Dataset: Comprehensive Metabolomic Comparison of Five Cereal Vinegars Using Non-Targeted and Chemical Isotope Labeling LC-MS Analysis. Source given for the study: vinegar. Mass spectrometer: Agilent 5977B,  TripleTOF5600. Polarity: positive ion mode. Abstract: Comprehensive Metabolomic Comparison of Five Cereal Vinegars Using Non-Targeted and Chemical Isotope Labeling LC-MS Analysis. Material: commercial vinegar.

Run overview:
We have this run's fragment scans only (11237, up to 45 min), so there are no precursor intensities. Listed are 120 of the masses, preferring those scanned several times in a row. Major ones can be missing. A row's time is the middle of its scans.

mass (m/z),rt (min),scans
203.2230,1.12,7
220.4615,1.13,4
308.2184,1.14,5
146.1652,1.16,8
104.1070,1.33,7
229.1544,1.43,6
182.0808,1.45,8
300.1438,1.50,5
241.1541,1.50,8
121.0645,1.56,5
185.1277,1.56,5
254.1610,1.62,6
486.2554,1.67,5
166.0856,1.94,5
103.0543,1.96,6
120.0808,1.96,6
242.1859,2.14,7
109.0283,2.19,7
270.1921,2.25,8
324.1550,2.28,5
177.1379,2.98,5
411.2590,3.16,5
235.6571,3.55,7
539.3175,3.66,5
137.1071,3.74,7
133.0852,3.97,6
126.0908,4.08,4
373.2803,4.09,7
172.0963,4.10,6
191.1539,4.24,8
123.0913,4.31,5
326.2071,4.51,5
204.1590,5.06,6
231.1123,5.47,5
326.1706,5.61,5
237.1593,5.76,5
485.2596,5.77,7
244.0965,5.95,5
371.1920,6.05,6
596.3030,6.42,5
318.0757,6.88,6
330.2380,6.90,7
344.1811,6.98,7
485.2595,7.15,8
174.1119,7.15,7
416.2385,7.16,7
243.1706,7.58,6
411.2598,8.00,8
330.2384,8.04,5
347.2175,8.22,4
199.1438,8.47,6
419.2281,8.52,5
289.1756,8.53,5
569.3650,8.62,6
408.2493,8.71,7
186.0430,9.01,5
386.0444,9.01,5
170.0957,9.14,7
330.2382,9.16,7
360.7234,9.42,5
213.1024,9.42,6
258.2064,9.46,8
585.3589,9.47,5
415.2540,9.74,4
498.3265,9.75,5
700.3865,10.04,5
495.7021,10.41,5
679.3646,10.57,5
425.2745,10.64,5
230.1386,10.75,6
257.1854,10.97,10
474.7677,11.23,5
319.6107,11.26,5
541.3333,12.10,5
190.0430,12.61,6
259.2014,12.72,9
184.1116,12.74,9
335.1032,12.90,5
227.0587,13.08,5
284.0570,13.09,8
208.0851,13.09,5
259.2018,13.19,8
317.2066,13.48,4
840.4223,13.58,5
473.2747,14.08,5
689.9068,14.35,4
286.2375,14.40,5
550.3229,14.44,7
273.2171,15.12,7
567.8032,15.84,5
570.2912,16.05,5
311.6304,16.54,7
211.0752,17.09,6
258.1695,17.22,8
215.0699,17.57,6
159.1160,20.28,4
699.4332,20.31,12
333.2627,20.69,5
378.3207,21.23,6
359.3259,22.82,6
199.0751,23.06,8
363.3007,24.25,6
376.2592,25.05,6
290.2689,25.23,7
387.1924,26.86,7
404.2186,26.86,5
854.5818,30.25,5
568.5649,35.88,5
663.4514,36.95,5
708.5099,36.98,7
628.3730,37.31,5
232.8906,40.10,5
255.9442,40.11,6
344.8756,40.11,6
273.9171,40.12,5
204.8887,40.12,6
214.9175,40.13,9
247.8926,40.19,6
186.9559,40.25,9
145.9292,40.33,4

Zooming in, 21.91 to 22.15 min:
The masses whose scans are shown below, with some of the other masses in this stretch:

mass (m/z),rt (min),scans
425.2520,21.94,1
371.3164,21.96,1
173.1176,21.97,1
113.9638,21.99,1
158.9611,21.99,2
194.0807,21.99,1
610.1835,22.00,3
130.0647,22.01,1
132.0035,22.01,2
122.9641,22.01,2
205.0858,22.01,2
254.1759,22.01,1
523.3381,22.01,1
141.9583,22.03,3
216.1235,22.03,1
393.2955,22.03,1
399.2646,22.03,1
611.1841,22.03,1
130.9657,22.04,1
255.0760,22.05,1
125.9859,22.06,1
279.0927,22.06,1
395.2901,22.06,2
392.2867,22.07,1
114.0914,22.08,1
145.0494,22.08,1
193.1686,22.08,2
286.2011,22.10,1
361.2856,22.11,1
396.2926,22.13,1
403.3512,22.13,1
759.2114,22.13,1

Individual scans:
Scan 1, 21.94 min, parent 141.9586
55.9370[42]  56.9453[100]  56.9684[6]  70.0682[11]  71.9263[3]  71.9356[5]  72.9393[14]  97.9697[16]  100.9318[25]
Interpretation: Likely inorganic or metal-containing ion. (p = 0.80)

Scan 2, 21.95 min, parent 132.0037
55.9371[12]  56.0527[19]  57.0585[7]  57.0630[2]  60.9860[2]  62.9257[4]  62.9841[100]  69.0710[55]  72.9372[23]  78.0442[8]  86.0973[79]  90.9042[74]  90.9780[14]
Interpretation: Likely inorganic or metal-containing ion. (p = 0.80)

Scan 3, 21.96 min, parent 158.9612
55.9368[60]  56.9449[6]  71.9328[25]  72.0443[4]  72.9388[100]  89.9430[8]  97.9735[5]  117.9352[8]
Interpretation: Likely inorganic or metal-containing ion. (p = 0.80)

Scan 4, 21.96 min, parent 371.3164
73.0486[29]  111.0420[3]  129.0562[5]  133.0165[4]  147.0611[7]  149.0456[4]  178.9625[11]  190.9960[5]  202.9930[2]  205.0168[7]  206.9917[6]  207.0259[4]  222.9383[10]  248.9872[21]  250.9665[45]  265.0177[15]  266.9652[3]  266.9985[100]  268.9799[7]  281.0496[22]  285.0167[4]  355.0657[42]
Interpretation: Likely siloxane background ion. (p = 0.95)

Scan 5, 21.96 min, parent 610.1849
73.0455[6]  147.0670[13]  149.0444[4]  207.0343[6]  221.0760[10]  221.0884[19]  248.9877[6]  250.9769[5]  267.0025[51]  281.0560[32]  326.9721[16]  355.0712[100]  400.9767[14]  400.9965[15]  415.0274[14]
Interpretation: Likely siloxane background ion. (p = 0.95)

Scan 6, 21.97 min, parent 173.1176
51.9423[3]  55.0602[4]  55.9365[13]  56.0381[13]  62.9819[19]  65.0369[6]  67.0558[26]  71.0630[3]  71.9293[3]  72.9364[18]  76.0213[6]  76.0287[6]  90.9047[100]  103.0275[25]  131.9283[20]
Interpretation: Ion formula probably C9H17O3+. A better scan would help confirm this. Some main peaks are unassigned, so the spectrum may be mixed.

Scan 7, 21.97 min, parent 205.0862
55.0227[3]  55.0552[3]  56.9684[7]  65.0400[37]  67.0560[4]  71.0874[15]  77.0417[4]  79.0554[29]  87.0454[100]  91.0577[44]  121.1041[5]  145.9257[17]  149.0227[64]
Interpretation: The ion is C12H13O3+. A better scan would help confirm this.

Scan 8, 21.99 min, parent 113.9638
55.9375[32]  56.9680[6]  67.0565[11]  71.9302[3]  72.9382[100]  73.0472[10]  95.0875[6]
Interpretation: Likely inorganic or metal-containing ion. (p = 0.80)

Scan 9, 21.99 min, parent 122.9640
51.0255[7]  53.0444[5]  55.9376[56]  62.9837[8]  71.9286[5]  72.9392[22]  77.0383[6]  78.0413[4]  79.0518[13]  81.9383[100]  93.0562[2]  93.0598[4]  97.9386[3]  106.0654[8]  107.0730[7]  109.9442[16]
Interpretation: Likely inorganic or metal-containing ion. (p = 0.80)

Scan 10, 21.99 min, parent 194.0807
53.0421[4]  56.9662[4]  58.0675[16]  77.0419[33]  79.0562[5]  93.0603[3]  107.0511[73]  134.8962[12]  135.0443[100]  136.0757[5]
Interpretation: Ion formula probably C10H12NO3+. This spectrum alone may not be enough to confirm it. Some main peaks are unassigned, so the spectrum may be mixed.

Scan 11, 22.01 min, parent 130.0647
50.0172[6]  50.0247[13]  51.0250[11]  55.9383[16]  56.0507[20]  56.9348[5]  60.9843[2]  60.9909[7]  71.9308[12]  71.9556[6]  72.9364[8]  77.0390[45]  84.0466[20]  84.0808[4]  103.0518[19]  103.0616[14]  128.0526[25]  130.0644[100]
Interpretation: Ion formula probably C9H8N+.

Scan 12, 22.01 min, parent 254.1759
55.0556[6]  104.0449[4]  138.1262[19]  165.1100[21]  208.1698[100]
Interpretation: Formula candidates: C14H24NO3+ 0.17.

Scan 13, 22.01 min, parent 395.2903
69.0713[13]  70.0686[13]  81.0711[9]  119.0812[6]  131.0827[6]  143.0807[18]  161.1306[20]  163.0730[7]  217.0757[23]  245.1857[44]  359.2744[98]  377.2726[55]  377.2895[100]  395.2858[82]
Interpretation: Ion formula probably C22H39N2O4+. A better scan would help confirm this.

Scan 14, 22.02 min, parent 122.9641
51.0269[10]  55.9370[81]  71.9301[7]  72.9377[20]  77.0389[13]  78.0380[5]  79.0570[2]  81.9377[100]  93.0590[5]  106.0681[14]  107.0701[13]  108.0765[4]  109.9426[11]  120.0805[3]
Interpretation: Likely inorganic or metal-containing ion. (p = 0.80)

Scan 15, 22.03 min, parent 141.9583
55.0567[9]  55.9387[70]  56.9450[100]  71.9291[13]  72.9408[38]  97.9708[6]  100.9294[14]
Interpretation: Likely inorganic or metal-containing ion. (p = 0.80)

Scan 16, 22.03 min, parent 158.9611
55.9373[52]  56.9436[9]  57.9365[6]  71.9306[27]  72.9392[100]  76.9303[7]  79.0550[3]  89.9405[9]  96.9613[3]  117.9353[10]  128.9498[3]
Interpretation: Likely inorganic or metal-containing ion. (p = 0.80)

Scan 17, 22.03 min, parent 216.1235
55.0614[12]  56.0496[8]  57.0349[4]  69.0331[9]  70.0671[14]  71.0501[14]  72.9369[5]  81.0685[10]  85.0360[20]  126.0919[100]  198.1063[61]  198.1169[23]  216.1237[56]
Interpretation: The ion is C10H18NO4+. A better scan would help confirm this.

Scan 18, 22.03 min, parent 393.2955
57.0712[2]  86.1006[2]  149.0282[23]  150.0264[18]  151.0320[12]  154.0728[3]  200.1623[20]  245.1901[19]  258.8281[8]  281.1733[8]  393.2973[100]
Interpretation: Ion formula probably C22H42NaO4+.

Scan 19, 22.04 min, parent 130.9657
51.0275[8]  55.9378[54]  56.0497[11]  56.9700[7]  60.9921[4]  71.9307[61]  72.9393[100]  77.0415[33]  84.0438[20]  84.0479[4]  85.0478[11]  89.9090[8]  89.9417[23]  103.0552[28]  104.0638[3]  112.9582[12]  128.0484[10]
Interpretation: Likely inorganic or metal-containing ion. (p = 0.80)

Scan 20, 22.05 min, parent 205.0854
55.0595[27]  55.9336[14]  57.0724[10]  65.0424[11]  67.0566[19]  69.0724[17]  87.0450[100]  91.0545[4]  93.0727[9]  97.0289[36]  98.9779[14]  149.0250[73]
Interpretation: The ion is C12H13O3+. A better scan would help confirm this. Some main peaks are unassigned, so the spectrum may be mixed.

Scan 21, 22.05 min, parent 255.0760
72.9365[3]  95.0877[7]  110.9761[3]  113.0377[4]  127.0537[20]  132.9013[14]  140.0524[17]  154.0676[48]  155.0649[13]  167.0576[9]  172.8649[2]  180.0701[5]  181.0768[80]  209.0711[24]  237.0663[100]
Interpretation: C14H11N2O3+; most likely C14H10N2O3 as [M+H]+. No structure assigned. (p = 0.92).
Fragment ions:
  127.0537: C10H7+ (loss of C4H4N2O3)
  181.0768: C12H9N2+ (loss of C2H2O3)
  209.0711: C13H9N2O+ (loss of CH2O2)
  237.0663: C14H9N2O2+ (loss of H2O)

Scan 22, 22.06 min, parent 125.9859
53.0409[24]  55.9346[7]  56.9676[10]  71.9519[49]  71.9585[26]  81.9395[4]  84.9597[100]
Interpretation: Likely inorganic or metal-containing ion. (p = 0.80)

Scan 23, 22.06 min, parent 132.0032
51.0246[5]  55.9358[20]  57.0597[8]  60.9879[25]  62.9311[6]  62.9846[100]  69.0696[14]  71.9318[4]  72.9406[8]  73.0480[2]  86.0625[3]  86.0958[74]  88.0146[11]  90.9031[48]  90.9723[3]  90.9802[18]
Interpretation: Likely inorganic or metal-containing ion. (p = 0.80)

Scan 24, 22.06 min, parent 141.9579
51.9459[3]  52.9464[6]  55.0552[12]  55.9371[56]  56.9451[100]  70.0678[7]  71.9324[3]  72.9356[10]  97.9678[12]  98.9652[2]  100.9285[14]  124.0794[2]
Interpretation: Likely inorganic or metal-containing ion. (p = 0.80)

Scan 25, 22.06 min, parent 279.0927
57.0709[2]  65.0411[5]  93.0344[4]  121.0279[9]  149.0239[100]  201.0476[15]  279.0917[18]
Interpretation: The ion is C18H16OP+. Some main peaks are unassigned, so the spectrum may be mixed.

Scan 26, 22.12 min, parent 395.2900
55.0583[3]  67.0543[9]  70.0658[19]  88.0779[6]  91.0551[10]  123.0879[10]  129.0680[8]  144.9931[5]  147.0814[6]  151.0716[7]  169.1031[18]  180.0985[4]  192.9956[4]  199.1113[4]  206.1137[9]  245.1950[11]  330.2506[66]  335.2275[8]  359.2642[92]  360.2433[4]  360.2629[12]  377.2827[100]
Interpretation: C22H39N2O4+; most likely C22H38N2O4 as [M+H]+. No structure assigned. (p = 0.71).
Fragment ions:
  67.0543: C5H7+
  70.0658: C4H8N+
  91.0551: C7H7+
  147.0814: C10H11O+
  151.0716: C4H11N2O4+
  199.1113: C14H15O+
  377.2827: C22H37N2O3+ (loss of H2O)

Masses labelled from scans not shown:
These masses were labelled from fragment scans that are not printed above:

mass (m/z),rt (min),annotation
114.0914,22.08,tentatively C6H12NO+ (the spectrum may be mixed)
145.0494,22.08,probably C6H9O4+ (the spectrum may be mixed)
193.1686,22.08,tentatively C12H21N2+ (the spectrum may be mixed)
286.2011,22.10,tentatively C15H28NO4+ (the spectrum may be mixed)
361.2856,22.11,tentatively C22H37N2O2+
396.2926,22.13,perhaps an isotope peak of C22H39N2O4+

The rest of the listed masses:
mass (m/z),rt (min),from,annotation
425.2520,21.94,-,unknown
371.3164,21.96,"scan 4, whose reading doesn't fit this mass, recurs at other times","unknown (perhaps background, or a peak's tail)"
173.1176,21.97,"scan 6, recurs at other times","tentatively C9H17O3+ (the spectrum may be mixed) (perhaps background, or a peak's tail)"
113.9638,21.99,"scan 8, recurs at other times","probably an inorganic or metal-containing ion (perhaps background, or a peak's tail)"
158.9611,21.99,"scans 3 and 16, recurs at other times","probably an inorganic or metal-containing ion (perhaps background, or a peak's tail)"
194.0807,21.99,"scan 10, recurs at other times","tentatively C10H12NO3+ (the spectrum may be mixed) (perhaps background, or a peak's tail)"
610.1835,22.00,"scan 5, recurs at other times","probably a siloxane background ion (perhaps background, or a peak's tail)"
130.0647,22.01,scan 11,tentatively C9H8N+
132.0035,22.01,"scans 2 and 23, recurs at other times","probably an inorganic or metal-containing ion (perhaps background, or a peak's tail)"
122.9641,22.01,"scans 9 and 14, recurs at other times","probably an inorganic or metal-containing ion (perhaps background, or a peak's tail)"
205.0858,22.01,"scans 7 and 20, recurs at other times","probably C12H13O3+ (perhaps background, or a peak's tail)"
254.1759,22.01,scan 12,unknown
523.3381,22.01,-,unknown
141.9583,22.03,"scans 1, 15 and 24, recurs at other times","probably an inorganic or metal-containing ion (perhaps background, or a peak's tail)"
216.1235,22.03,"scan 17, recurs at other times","probably C10H18NO4+ (perhaps background, or a peak's tail)"
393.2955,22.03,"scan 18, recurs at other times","tentatively C22H42NaO4+ (perhaps background, or a peak's tail)"
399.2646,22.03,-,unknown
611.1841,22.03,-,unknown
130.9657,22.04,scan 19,probably an inorganic or metal-containing ion
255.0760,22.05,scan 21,probably C14H10N2O3 [M+H]+
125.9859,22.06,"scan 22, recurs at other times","probably an inorganic or metal-containing ion (perhaps background, or a peak's tail)"
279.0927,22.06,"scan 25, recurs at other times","probably C18H16OP+ (the spectrum may be mixed) (perhaps background, or a peak's tail)"
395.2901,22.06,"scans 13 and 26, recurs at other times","probably C22H38N2O4 [M+H]+ (perhaps background, or a peak's tail)"
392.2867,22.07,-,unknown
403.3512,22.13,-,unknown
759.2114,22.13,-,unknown